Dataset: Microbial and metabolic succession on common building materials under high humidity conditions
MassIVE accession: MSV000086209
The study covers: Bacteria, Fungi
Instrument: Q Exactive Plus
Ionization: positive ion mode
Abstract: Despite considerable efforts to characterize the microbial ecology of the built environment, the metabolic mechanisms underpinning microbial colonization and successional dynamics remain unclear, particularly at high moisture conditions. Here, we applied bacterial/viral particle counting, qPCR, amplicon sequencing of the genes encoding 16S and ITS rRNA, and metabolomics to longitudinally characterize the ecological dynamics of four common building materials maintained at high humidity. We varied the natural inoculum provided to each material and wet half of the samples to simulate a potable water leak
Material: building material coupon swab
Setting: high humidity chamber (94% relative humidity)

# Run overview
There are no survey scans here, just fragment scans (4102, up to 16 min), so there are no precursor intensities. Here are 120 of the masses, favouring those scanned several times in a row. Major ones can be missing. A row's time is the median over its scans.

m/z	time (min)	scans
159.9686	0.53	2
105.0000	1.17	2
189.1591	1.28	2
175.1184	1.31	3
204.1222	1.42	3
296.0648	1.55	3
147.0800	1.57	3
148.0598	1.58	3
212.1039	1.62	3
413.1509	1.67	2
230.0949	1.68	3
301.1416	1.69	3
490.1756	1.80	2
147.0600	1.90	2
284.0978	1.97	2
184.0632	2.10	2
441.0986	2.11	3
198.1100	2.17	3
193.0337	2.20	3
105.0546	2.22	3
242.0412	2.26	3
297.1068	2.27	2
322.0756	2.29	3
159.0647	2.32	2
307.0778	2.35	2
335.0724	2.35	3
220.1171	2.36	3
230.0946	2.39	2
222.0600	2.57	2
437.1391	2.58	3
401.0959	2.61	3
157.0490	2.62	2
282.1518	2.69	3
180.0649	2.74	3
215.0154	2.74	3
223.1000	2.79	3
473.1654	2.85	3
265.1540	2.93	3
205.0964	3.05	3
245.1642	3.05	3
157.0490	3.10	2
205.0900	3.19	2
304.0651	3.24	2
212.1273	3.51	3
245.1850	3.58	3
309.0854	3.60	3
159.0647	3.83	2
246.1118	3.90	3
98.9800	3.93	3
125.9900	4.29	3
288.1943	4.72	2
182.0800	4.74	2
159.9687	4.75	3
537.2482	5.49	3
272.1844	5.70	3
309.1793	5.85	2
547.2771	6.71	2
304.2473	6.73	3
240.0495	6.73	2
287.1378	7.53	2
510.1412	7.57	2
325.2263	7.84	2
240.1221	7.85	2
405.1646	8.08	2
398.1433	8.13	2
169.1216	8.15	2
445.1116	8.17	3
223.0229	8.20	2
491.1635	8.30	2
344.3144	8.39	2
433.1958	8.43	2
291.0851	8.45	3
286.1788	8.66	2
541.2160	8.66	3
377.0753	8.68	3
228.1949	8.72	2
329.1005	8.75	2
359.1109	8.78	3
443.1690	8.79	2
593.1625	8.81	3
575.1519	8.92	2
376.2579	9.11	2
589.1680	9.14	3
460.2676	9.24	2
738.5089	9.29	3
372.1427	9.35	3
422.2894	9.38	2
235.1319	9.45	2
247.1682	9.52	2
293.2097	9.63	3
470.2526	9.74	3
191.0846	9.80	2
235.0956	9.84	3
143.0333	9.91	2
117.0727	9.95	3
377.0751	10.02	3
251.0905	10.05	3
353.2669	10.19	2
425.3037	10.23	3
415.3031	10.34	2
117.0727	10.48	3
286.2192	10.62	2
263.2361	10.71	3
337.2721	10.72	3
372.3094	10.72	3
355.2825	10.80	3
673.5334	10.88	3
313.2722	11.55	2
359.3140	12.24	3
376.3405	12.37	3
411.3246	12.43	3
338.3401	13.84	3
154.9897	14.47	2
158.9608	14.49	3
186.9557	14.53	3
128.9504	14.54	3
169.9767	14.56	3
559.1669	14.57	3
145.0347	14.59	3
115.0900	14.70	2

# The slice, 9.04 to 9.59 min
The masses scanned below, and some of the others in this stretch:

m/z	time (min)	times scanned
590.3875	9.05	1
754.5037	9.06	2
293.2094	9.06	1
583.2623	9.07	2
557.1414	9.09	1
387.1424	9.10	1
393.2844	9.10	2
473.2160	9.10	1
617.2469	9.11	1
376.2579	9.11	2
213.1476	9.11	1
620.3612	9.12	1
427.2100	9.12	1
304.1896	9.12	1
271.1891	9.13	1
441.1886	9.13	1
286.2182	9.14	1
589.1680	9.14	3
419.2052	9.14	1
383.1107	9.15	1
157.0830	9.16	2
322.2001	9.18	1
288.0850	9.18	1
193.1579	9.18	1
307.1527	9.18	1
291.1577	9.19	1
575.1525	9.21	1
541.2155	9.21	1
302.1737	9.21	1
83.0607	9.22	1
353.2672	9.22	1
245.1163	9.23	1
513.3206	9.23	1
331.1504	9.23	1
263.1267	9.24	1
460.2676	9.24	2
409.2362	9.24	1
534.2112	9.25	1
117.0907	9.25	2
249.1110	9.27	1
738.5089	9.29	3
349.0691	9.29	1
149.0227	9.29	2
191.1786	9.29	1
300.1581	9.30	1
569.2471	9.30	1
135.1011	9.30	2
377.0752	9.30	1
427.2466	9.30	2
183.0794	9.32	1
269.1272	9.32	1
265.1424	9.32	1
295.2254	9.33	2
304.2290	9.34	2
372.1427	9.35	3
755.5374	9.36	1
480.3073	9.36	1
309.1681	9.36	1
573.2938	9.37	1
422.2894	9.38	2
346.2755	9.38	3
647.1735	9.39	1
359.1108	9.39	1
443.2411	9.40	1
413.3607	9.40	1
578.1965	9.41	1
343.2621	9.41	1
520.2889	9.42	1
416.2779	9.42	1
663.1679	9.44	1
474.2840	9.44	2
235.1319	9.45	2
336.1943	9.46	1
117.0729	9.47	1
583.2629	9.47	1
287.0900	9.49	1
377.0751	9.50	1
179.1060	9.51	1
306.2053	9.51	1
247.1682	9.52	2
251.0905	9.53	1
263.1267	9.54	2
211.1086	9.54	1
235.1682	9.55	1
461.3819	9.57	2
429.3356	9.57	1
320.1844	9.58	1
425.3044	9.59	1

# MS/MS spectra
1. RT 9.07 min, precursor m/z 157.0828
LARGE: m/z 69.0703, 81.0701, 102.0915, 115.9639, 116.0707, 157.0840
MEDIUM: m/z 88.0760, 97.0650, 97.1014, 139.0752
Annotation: Best ion formula, uncertain: C6H14NaO3+. Another ion of the same compound would help confirm this. Much of the strong signal is not assigned to this ion.

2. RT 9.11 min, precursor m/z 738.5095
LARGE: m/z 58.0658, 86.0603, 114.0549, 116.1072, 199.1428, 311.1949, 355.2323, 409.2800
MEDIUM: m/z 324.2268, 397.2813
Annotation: C37H68N7O8+; most likely C37H67N7O8 as [M+H]+. No structure assigned. Confidence 0.74.
Peak assignments: 58.0658 C3H8N+ | 86.0603 C4H8NO+ | 114.0549 C5H8NO2+ | 116.1072 C6H14NO+ | 324.2268 C17H30N3O3+ | 397.2813 C20H37N4O4+
Structure candidates for C37H64N6O8 [M+NH4]+, most likely first: CCC(C)C1NC(=O)C2CC(C)CN2C(=O)C(C(C)CC)NC(=O)C(C(C)CC)OC(=O)CCNC(=O)C(C)N(C)C(=O)C(C(C)C)N(C)C1=O: 12% | none of these: 88%

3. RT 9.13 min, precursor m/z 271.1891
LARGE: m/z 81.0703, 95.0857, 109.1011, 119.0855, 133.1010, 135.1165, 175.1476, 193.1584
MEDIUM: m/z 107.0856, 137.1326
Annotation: C15H27O4+; most likely C15H26O4 as [M+H]+. No structure assigned. Confidence 0.84.
Peak assignments: 81.0703 C6H9+ loss of C9H18O4 | 95.0857 C7H11+ loss of C8H16O4 | 107.0856 C8H11+ loss of C7H16O4 | 109.1011 C8H13+ loss of C7H14O4 | 119.0855 C9H11+ | 133.1010 C10H13+ | 135.1165 C10H15+ loss of C5H12O4 | 137.1326 C10H17+ loss of C5H10O4 | 175.1476 C13H19+ | 193.1584 C13H21O+ loss of C2H6O3

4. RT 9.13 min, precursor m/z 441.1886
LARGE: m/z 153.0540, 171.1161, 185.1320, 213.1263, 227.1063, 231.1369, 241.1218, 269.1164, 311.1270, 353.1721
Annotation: Composition C25H29O7+; not identified further. Confidence 0.96.
Peak assignments: 153.0540 C8H9O3+ | 171.1161 C13H15+ | 185.1320 C14H17+ | 213.1263 C15H17O+ | 227.1063 C15H15O2+ | 231.1369 C15H19O2+ | 241.1218 C16H17O2+ | 269.1164 C17H17O3+ loss of C8H12O4 | 311.1270 C19H19O4+ loss of C6H10O3

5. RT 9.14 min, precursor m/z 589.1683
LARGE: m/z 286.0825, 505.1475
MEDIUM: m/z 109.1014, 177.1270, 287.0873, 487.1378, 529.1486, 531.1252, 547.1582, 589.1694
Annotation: C32H29O11+; most likely C32H28O11 as [M+H]+. No structure assigned. Confidence 0.96. Likely class: Naphthopyrans.
Peak assignments: 109.1014 C8H13+ | 177.1270 C12H17O+ | 286.0825 C16H14O5+• | 487.1378 C28H23O8+ loss of C4H6O3 | 505.1475 C28H25O9+ loss of C4H4O2 | 529.1486 C30H25O9+ loss of C2H4O2 | 531.1252 C29H23O10+ loss of C3H6O | 547.1582 C30H27O10+ loss of C2H2O | 589.1694 precursor
Structure candidates for C32H28O11 [M+H]+, most likely first: Aurasperone E, COc1cc(OC)c2c(O)c3c(=O)cc(C)oc3c(-c3c(OC)cc4cc5c(c(O)c4c3OC)C(=O)CC(C)(O)O5)c2c1: 7% | Rubasperone F, COc1cc(OC)c2c(O)c3c(=O)cc(C)oc3c(-c3c(OC)cc(OC)c4c(O)c5c(cc34)OC(C)(O)CC5=O)c2c1: 6% | 2-hydroxydihydronigerone, COc1cc(OC)c2c(O)c3c(c(-c4c5cc(OC)cc(OC)c5c(O)c5c(=O)cc(C)oc45)c2c1)OC(C)(O)CC3=O: 5% | none of these: 82%

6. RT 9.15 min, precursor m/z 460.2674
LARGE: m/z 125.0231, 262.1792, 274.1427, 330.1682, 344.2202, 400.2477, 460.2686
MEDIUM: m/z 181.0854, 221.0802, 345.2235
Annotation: Composition C26H38NO6+; not identified further. Confidence 0.97.
Peak assignments: 125.0231 C6H5O3+ | 181.0854 C10H13O3+ | 221.0802 C12H13O4+ | 262.1792 C16H24NO2+ loss of C10H14O4 | 274.1427 C16H20NO3+ loss of C10H18O3 | 330.1682 C19H24NO4+ loss of C7H14O2 | 344.2202 C21H30NO3+ loss of C5H8O3 | 400.2477 C24H34NO4+ loss of C2H4O2 | 460.2686 precursor

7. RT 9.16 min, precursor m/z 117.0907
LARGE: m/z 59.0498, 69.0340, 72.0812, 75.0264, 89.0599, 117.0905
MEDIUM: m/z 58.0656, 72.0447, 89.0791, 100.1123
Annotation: Composition C6H13O2+; not identified further. Confidence 0.97.
Peak assignments: 59.0498 C3H7O+ loss of C3H6O | 69.0340 C4H5O+ | 89.0599 C4H9O2+ loss of C2H4 | 117.0905 precursor

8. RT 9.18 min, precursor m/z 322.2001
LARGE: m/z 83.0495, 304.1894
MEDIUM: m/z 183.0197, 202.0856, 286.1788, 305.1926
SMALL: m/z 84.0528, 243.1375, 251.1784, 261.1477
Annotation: Composition C18H28NO4+; not identified further. Confidence 0.99.
Peak assignments: 83.0495 C5H7O+ | 243.1375 C16H19O2+ | 286.1788 C18H24NO2+ loss of 2 H2O | 304.1894 C18H26NO3+ loss of H2O

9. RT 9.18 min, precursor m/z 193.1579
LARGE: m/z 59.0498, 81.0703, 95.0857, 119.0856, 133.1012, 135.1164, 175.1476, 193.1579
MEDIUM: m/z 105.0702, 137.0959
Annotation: Composition C13H21O+; not identified further. Confidence 1.00.
Peak assignments: 59.0498 C3H7O+ loss of C10H14 | 81.0703 C6H9+ loss of C7H12O | 95.0857 C7H11+ loss of C6H10O | 105.0702 C8H9+ loss of C5H12O | 119.0856 C9H11+ loss of C4H10O | 133.1012 C10H13+ loss of C3H8O | 135.1164 C10H15+ loss of C3H6O | 137.0959 C9H13O+ loss of C4H8 | 175.1476 C13H19+ loss of H2O | 193.1579 precursor

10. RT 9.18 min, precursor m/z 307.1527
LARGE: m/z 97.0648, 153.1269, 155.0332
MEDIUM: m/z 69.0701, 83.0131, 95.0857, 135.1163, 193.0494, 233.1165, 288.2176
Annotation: Composition C17H23O5+; not identified further. Confidence 1.00.
Peak assignments: 69.0701 C5H9+ | 83.0131 C4H3O2+ | 95.0857 C7H11+ | 97.0648 C6H9O+ | 135.1163 C10H15+ loss of C7H8O5 | 153.1269 C10H17O+ loss of C7H6O4 | 155.0332 C7H7O4+ loss of C10H16O | 193.0494 C10H9O4+ loss of C7H14O | 233.1165 C14H17O3+ loss of C3H6O2

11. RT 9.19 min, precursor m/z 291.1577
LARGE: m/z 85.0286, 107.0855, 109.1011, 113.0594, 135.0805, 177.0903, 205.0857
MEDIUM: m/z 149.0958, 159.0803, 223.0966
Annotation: Composition C17H23O4+; not identified further. Confidence 0.98.
Peak assignments: 85.0286 C4H5O2+ | 107.0855 C8H11+ loss of C9H12O4 | 109.1011 C8H13+ loss of C9H10O4 | 113.0594 C6H9O2+ loss of C11H14O2 | 135.0805 C9H11O+ loss of C8H12O3 | 149.0958 C10H13O+ loss of C7H10O3 | 159.0803 C11H11O+ loss of C6H12O3 | 177.0903 C11H13O2+ loss of C6H10O2 | 205.0857 C12H13O3+ loss of C5H10O | 223.0966 C12H15O4+ loss of C5H8

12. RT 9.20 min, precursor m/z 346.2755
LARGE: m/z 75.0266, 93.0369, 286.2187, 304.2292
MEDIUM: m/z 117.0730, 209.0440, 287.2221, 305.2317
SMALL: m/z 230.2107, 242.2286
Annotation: Precursor loses C3H6 to 304.2292. Formula candidates: C19H40NO2S+ 0.12. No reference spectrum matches.

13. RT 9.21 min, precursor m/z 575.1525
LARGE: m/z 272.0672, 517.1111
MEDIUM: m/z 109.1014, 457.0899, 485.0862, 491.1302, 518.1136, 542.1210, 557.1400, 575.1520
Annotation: [M+H]+ of C31H26O11; a weak lead is Aurasperone F, COc1cc(OC)c2c(O)c3c(=O)cc(C)oc3c(-c3c(O)cc4cc5c(c(O)c4c3OC)C(=O)CC(C)(O)O5)c2c1 or something close to it. Confidence 0.51. Likely class: Naphthopyrans.
Peak assignments: 109.1014 C8H13+ | 272.0672 C15H12O5+• | 457.0899 C26H17O8+ loss of C5H10O3 | 485.0862 C27H17O9+ loss of C4H10O2 | 517.1111 C28H21O10+ loss of C3H6O | 542.1210 C30H22O10+• | 575.1520 precursor
Structure candidates for C31H26O11 [M+H]+, most likely first: Aurasperone F, COc1cc(OC)c2c(O)c3c(=O)cc(C)oc3c(-c3c(O)cc4cc5c(c(O)c4c3OC)C(=O)CC(C)(O)O5)c2c1: 5% | Nigerasperone C, COc1cc(OC)c2c(O)c3c(c(-c4c(OC)c5c(O)c6c(O)cc(C)oc6cc5cc4=O)c2c1)OC(C)(O)CC3=O: 4% | COc1cc(OC)c2c(O)c3c(c(-c4c(O)cc5cc(O)c6c(=O)cc(C)oc6c5c4OC)c2c1)OC(C)(O)CC3=O: 4% | none of these: 87%

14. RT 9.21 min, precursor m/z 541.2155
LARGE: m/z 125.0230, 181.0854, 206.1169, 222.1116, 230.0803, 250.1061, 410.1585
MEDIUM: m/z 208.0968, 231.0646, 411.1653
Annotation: Composition C28H33N2O9+; not identified further. Confidence 0.95.
Peak assignments: 125.0230 C6H5O3+ | 181.0854 C10H13O3+ | 206.1169 C12H16NO2+ | 208.0968 C11H14NO3+ | 222.1116 C12H16NO3+ | 230.0803 C13H12NO3+ | 231.0646 C13H11O4+ | 250.1061 C13H16NO4+ | 410.1585 C23H24NO6+ loss of C5H9NO3 | 411.1653 C20H27O9+ loss of C8H6N2

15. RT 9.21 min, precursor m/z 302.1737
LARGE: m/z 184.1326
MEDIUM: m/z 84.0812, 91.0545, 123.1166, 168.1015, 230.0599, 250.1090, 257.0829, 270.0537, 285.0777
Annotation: C18H24NO3+; most likely C18H23NO3 as [M+H]+. No structure assigned. Confidence 0.79.
Peak assignments: 84.0812 C5H10N+ | 91.0545 C7H7+ | 123.1166 C9H15+ loss of C9H9NO3 | 168.1015 C9H14NO2+ loss of C9H10O | 184.1326 C10H18NO2+ loss of C8H6O

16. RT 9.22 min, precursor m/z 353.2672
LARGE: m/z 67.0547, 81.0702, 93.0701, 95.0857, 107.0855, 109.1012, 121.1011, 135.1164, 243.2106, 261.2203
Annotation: Lipid MG 18:3 (C21H36O4, [M+H]+); chains and positions are not fixed. Confidence 0.93.
Peak assignments: 67.0547 C5H7+ | 81.0702 C6H9+ | 93.0701 C7H9+ | 95.0857 C7H11+ | 107.0855 C8H11+ | 109.1012 C8H13+ | 121.1011 C9H13+ | 135.1164 C10H15+ | 243.2106 C18H27+ | 261.2203 C18H29O+ loss of C3H8O3

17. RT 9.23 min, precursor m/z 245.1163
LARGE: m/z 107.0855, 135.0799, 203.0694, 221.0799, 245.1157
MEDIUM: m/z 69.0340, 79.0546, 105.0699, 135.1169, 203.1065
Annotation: Composition C15H17O3+; not identified further. Confidence 1.00.
Peak assignments: 69.0340 C4H5O+ loss of C11H12O2 | 79.0546 C6H7+ loss of C9H10O3 | 105.0699 C8H9+ loss of C7H8O3 | 107.0855 C8H11+ loss of C7H6O3 | 135.0799 C9H11O+ loss of C6H6O2 | 203.0694 C12H11O3+ loss of C3H6 | 203.1065 C13H15O2+ loss of C2H2O | 245.1157 precursor
Structure candidates for C15H18O4 [M+H-H2O]+, most likely first: Cyclogregatin, CCC=CC=CC1(C)OC2=C(C(=O)CC(C)O2)C1=O: 10% | none of these: 90%

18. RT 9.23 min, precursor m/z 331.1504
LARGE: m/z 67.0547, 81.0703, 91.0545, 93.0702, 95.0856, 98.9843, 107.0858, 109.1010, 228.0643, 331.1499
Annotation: Best ion formula, uncertain: C17H24NaO5+. Confidence 0.81.
Peak assignments: 67.0547 C5H7+ | 81.0703 C6H9+ | 91.0545 C7H7+ | 93.0702 C7H9+ | 95.0856 C7H11+ | 107.0858 C8H11+ | 109.1010 C8H13+ | 331.1499 precursor

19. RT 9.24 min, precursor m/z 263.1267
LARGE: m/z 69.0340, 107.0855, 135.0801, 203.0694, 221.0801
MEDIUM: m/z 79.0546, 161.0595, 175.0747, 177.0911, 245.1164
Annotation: Composition C15H19O4+; not identified further. Confidence 1.00.
Peak assignments: 69.0340 C4H5O+ loss of C11H14O3 | 79.0546 C6H7+ loss of C9H12O4 | 107.0855 C8H11+ loss of C7H8O4 | 135.0801 C9H11O+ loss of C6H8O3 | 161.0595 C10H9O2+ loss of C5H10O2 | 175.0747 C11H11O2+ loss of C4H8O2 | 177.0911 C11H13O2+ loss of C4H6O2 | 203.0694 C12H11O3+ loss of C3H8O | 221.0801 C12H13O4+ loss of C3H6 | 245.1164 C15H17O3+ loss of H2O

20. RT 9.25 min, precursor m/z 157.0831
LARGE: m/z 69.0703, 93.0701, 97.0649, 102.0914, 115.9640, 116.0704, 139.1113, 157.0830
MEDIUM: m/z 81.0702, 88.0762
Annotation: Best ion formula, uncertain: C6H14NaO3+. Another ion of the same compound would help confirm this. Much of the strong signal is not assigned to this ion.

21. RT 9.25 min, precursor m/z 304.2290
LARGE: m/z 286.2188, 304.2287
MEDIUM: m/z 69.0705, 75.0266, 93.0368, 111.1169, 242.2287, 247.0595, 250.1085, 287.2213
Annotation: Precursor loses H2O to 286.2188. Formula candidates: C16H34NO2S+ 0.51. Top candidate: [M+H]+ of C16H33NO2S. Assuming C16H34NO2S+: assigned product ions: 286.2188 C16H32NOS+, 111.1169 C8H15+, 93.0368 C3H9OS+, 75.0266 C3H7S+, 69.0705 C5H9+. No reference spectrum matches.

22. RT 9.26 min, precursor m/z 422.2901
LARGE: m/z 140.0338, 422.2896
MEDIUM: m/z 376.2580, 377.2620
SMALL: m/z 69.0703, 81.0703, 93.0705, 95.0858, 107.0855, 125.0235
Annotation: Small ions: 140.0338 C6H6NO3+, 125.0235 C6H5O3+, 107.0855 C8H11+, 95.0858 C7H11+, 93.0705 C7H9+, 81.0703 C6H9+, 69.0703 C5H9+. No confident formula. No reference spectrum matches.

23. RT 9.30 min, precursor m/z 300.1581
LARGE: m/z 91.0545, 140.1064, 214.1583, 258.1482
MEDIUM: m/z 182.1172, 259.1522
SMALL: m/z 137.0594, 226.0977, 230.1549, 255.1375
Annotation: Composition C18H22NO3+; not identified further. Confidence 0.95.
Peak assignments: 91.0545 C7H7+ | 137.0594 C8H9O2+ loss of C10H13NO | 140.1064 C8H14NO+ loss of C10H8O2 | 182.1172 C10H16NO2+ loss of C8H6O | 214.1583 C15H20N+ loss of C3H2O3 | 258.1482 C16H20NO2+ loss of C2H2O

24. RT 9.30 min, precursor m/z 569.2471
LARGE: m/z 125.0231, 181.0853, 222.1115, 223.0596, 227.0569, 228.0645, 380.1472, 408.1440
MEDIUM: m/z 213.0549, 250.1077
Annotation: Small ions: 125.0231 C6H5O3+. Formula candidates: C30H37N2O9+ 0.23. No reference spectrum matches.

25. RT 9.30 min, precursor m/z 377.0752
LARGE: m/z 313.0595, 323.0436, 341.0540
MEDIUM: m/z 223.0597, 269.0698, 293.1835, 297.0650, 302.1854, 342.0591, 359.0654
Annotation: Precursor loses 2 H2O to 341.0540, 3 H2O to 323.0436, CH2O2 + H2O to 313.0595. Formula candidates: C20H13N2O6+ 0.65; C12H17N4O8S+ 0.16. Top candidate: [M+H]+ of C20H12N2O6. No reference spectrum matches.

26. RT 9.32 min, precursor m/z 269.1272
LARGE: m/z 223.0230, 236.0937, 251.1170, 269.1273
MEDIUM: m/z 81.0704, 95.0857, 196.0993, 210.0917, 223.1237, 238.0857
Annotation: C16H17N2O2+; most likely C16H16N2O2 as [M+H]+. No structure assigned. Confidence 0.77.
Peak assignments: 81.0704 C6H9+ loss of C10H8N2O2 | 95.0857 C7H11+ loss of C9H6N2O2 | 196.0993 C13H12N2+• | 210.0917 C14H12NO+ loss of C2H5NO | 223.1237 C15H15N2+ loss of CH2O2 | 236.0937 C15H12N2O+• | 238.0857 C15H12NO2+ loss of CH5N | 251.1170 C16H15N2O+ loss of H2O | 269.1273 precursor
Structure candidates for C16H16N2O2 [M+H]+, most likely first: Rugulovasine B, CNC1Cc2c[nH]c3cccc(c23)C12C=C(C)C(=O)O2: 21% | CC1=CC2(O)c3cccc4[nH]cc(c34)CC2N(C)C1=O: 14% | CN1C=C(C(=O)O)C2CC1Cc1c[nH]c3cccc2c13: 3% | none of these: 62%

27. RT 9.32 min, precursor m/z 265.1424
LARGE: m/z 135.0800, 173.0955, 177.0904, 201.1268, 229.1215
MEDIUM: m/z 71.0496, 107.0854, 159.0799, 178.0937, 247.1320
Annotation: Composition C15H21O4+; not identified further. Confidence 1.00.
Peak assignments: 71.0496 C4H7O+ loss of C11H14O3 | 107.0854 C8H11+ loss of C7H10O4 | 135.0800 C9H11O+ loss of C6H10O3 | 159.0799 C11H11O+ loss of C4H10O3 | 173.0955 C12H13O+ loss of C3H8O3 | 177.0904 C11H13O2+ loss of C4H8O2 | 201.1268 C14H17O+ loss of CH2O2 + H2O | 229.1215 C15H17O2+ loss of 2 H2O | 247.1320 C15H19O3+ loss of H2O

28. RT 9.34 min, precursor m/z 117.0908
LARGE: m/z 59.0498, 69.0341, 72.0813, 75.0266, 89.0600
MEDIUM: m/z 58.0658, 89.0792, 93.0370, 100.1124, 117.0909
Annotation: Composition C6H13O2+; not identified further. This scan alone may not settle the call. Much of the strong signal is not assigned to this ion.

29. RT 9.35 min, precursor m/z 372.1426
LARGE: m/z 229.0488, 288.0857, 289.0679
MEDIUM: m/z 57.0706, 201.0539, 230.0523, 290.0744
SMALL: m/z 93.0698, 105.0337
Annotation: Best ion formula, uncertain: C20H22NO6+. Confidence 0.61.
Peak assignments: 57.0706 C4H9+ | 201.0539 C12H9O3+ loss of C8H13NO3 | 229.0488 C13H9O4+ loss of C7H13NO2 | 288.0857 C15H14NO5+ loss of C5H8O

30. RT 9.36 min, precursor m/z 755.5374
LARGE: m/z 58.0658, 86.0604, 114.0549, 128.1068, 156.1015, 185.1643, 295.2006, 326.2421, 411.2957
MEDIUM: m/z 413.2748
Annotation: This mass peaks at the same time as that of scan 2, and together they fit one molecule, C37H67N7O8, as [M+H]+ there and [M+NH4]+ here. Likely Ternatin, CCC(C)C1NC(=O)C(C(O)C(C)C)NC(=O)C(C)N(C)C(=O)C(C)N(C)C(=O)C(CC(C)C)NC(=O)C(CC(C)C)N(C)C(=O)C(C)N(C)C1=O or a close isomer (C37H67N7O8, [M+NH4]+). Confidence 0.75. Likely class: Carboxylic acids and derivatives.
Peak assignments: 58.0658 C3H8N+ | 86.0604 C4H8NO+ | 114.0549 C5H8NO2+ | 128.1068 C7H14NO+ | 156.1015 C8H14NO2+ | 185.1643 C10H21N2O+ | 295.2006 C16H27N2O3+
Structure candidates for C37H67N7O8 [M+NH4]+, most likely first: Ternatin, CCC(C)C1NC(=O)C(C(O)C(C)C)NC(=O)C(C)N(C)C(=O)C(C)N(C)C(=O)C(CC(C)C)NC(=O)C(CC(C)C)N(C)C(=O)C(C)N(C)C1=O: 42% | none of these: 58%

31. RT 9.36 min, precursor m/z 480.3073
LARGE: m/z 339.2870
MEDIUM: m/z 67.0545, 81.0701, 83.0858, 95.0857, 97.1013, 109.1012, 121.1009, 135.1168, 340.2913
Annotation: lysophosphatidylethanolamine; LPE 18:1; C23H46NO7P; [M+H]+.
Peak assignments: 67.0545 C5H7+ | 81.0701 C6H9+ | 83.0858 C6H11+ | 95.0857 C7H11+ | 97.1013 C7H13+ | 109.1012 C8H13+ | 121.1009 C9H13+ | 135.1168 C10H15+

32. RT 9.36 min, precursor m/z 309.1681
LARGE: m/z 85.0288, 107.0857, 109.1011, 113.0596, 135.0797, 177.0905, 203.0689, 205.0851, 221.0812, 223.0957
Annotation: C17H25O5+; most likely C17H24O5 as [M+H]+. No structure assigned. Confidence 0.78.
Peak assignments: 85.0288 C4H5O2+ | 107.0857 C8H11+ | 109.1011 C8H13+ | 113.0596 C6H9O2+ loss of C11H16O3 | 135.0797 C9H11O+ loss of C8H14O4 | 177.0905 C11H13O2+ loss of C6H12O3 | 205.0851 C12H13O3+ loss of C5H12O2 | 221.0812 C12H13O4+ loss of C5H12O | 223.0957 C12H15O4+ loss of C5H10O
Structure candidates for C17H24O5 [M+H]+, most likely first: CCC=CC=CC1(C)OC(OC)=C(C(=O)CC(C)OC)C1=O: 7% | CCOC(=O)C1C(=O)CC2CC34CC1CC3(C2)OC(C)(C)O4: 6% | CCOC(=O)C1CC2CC34CC(CC3(C2)OC(C)(C)O4)C1=O: 6% | none of these: 81%

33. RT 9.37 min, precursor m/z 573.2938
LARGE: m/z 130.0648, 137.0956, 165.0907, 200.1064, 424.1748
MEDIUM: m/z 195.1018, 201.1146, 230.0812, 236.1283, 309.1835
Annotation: Small ions: 130.0648 C9H8N+. Formula candidates: C34H41N2O6+ 0.18. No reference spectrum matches.

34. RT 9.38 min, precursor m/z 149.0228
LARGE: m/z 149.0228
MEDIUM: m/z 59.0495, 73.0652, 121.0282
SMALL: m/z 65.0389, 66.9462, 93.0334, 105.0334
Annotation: Composition C8H5O3+; not identified further. May be an in-source fragment.

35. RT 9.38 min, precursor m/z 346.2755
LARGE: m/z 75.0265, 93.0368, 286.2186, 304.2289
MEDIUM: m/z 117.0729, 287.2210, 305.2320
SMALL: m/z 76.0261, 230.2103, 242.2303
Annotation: Precursor loses C3H6 to 304.2289. Formula candidates: C19H40NO2S+ 0.11. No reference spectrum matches.

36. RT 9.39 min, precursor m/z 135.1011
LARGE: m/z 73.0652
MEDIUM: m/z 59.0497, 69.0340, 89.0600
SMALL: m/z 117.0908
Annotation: [M+H]+ of C6H14O3, probably 2-(2-Ethoxyethoxy)ethanol, CCOCCOCCO. Confidence 0.80. Likely class: Organooxygen compounds.
Peak assignments: 59.0497 C3H7O+ loss of C3H8O2 | 69.0340 C4H5O+ | 73.0652 C4H9O+ from *CCOCC | 89.0600 C4H9O2+ loss of C2H6O
Structure candidates for C6H14O3 [M+H]+, most likely first: 2-(2-Ethoxyethoxy)ethanol, CCOCCOCCO: 80% | none of these: 20%

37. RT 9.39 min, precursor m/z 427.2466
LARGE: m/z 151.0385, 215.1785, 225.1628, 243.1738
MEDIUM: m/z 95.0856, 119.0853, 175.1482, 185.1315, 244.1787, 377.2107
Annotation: Composition C26H35O5+; not identified further. Confidence 0.99.
Peak assignments: 95.0856 C7H11+ | 119.0853 C9H11+ | 151.0385 C8H7O3+ | 175.1482 C13H19+ | 185.1315 C14H17+ | 215.1785 C16H23+ | 225.1628 C17H21+ | 243.1738 C17H23O+ loss of C9H12O4 | 377.2107 C25H29O3+

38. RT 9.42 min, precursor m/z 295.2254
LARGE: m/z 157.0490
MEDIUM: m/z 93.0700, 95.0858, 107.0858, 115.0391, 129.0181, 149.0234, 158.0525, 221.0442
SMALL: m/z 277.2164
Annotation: Composition C18H31O3+; not identified further. This scan alone may not settle the call. Much of the strong signal is not assigned to this ion.

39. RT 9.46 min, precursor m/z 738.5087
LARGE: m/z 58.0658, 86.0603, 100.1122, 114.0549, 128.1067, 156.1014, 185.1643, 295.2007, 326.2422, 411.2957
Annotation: Elutes with scan 30, and together they fit one molecule, C37H67N7O8, as [M+NH4]+ there and [M+H]+ here. [M+H]+ of C37H67N7O8. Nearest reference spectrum Ternatin, CC(C)CC1C(=O)NC(CC(C)C)C(=O)N(C)C(C)C(=O)N(C)C(C)C(=O)NC(C(O)C(C)C)C(=O)NC(C(C)CC)C(=O)N(C)C(C)C(=O)N1C; the fit is partial, so an isomer is as likely. Compound class: Carboxylic acids and derivatives.
Peak assignments: 100.1122 C6H14N+ | 114.0549 C5H8NO2+ | 128.1067 C7H14NO+ | 156.1014 C8H14NO2+ | 185.1643 C10H21N2O+ | 295.2007 C16H27N2O3+

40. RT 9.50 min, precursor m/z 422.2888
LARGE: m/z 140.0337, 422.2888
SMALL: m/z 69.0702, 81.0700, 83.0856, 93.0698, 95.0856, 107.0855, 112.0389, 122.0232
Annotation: C24H40NO5+; most likely C24H39NO5 as [M+H]+. No structure assigned. Confidence 0.85.
Peak assignments: 81.0700 C6H9+ | 112.0389 C5H6NO2+ | 122.0232 C6H4NO2+ | 140.0337 C6H6NO3+ | 422.2888 precursor

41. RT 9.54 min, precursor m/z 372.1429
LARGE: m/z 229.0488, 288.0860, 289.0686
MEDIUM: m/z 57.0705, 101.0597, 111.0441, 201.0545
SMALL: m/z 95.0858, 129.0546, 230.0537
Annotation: Best ion formula, uncertain: C20H22NO6+. Confidence 0.61.
Peak assignments: 57.0705 C4H9+ | 95.0858 C7H11+ | 101.0597 C5H9O2+ | 111.0441 C6H7O2+ | 129.0546 C6H9O3+ | 201.0545 C12H9O3+ loss of C8H13NO3 | 229.0488 C13H9O4+ loss of C7H13NO2 | 288.0860 C15H14NO5+ loss of C5H8O

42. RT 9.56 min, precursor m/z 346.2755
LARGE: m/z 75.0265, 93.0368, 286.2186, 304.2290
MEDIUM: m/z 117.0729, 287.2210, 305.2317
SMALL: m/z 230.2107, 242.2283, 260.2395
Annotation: Precursor loses C3H6 to 304.2290. Formula candidates: C19H40NO2S+ 0.13. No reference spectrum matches.

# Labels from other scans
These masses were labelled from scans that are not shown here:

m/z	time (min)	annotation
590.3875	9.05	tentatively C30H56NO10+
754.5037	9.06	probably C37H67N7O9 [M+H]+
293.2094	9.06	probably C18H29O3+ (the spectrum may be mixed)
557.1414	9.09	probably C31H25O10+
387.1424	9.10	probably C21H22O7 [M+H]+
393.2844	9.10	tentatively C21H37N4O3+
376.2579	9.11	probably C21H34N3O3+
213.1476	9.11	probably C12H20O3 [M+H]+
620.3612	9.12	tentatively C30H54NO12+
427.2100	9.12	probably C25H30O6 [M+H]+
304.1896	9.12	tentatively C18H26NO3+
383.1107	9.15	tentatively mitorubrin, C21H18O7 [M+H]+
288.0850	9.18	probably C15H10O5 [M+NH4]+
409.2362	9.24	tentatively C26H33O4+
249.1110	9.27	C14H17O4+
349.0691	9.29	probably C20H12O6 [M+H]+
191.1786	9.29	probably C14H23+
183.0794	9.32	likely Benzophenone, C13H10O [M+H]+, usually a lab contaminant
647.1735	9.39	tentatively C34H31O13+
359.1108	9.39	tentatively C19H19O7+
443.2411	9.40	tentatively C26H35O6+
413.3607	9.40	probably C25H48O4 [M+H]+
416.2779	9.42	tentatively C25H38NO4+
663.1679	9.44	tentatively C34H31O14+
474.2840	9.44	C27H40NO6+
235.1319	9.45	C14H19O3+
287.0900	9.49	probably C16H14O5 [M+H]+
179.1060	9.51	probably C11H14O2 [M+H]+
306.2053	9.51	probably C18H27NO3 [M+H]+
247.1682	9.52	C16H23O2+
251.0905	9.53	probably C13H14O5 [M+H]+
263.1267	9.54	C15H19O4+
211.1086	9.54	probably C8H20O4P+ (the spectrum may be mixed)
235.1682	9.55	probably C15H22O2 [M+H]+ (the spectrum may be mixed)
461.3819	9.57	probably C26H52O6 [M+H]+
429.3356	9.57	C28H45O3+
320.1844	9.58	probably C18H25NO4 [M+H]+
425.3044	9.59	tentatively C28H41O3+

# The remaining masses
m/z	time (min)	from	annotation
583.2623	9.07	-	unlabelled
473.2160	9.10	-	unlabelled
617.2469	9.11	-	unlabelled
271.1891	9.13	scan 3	probably C15H26O4 [M+H]+
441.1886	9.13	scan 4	C25H29O7+
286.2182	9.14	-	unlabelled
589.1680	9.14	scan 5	probably C32H28O11 [M+H]+
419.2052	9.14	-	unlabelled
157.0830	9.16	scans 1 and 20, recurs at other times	tentatively C6H14NaO3+ (the spectrum may be mixed) (perhaps background, or a peak's tail)
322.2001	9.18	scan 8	C18H28NO4+
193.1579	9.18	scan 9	C13H21O+
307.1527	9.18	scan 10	C17H23O5+
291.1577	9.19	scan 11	C17H23O4+
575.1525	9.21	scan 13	tentatively Aurasperone F or an isomer, C31H26O11 [M+H]+
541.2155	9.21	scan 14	C28H33N2O9+
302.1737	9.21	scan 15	probably C18H23NO3 [M+H]+
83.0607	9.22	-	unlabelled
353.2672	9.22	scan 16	MG 18:3, C21H36O4 [M+H]+
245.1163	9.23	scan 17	C15H17O3+
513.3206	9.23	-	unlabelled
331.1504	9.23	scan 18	tentatively C17H24NaO5+
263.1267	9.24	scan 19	C15H19O4+
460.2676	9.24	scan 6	C26H38NO6+
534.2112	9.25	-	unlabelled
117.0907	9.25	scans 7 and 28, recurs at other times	C6H13O2+ (perhaps background, or a peak's tail)
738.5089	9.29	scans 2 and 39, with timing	probably [M+H]+ of the molecule that gives 755.5374 (likely Ternatin or an isomer)
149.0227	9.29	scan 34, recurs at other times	probably C8H5O3+ (perhaps background, or a peak's tail)
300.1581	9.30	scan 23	C18H22NO3+
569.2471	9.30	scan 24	unlabelled
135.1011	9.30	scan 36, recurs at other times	likely 2-(2-Ethoxyethoxy)ethanol, C6H14O3 [M+H]+, usually a lab contaminant (perhaps background, or a peak's tail)
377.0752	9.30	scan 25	unlabelled
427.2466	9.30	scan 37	C26H35O5+
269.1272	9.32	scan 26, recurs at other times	probably C16H16N2O2 [M+H]+ (perhaps background, or a peak's tail)
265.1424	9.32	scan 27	C15H21O4+
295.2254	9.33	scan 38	probably C18H31O3+ (the spectrum may be mixed)
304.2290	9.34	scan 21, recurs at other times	unlabelled (perhaps background, or a peak's tail)
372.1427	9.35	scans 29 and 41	tentatively C20H22NO6+
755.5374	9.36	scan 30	likely Ternatin or an isomer, C37H67N7O8 [M+NH4]+
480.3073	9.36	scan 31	LPE 18:1, C23H46NO7P [M+H]+
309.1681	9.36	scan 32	probably C17H24O5 [M+H]+
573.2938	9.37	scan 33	unlabelled
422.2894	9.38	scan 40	probably C24H39NO5 [M+H]+
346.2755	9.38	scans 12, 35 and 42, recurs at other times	unlabelled (perhaps background, or a peak's tail)
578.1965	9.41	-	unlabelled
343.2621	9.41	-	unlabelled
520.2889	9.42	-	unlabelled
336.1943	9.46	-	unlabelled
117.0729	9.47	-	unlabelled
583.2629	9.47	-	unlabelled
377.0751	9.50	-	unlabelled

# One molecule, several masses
- At 9.36 min, 2 masses probably come from one molecule, likely Ternatin or an isomer (C37H67N7O8): 755.5374 [M+NH4]+ and 738.5089 [M+H]+.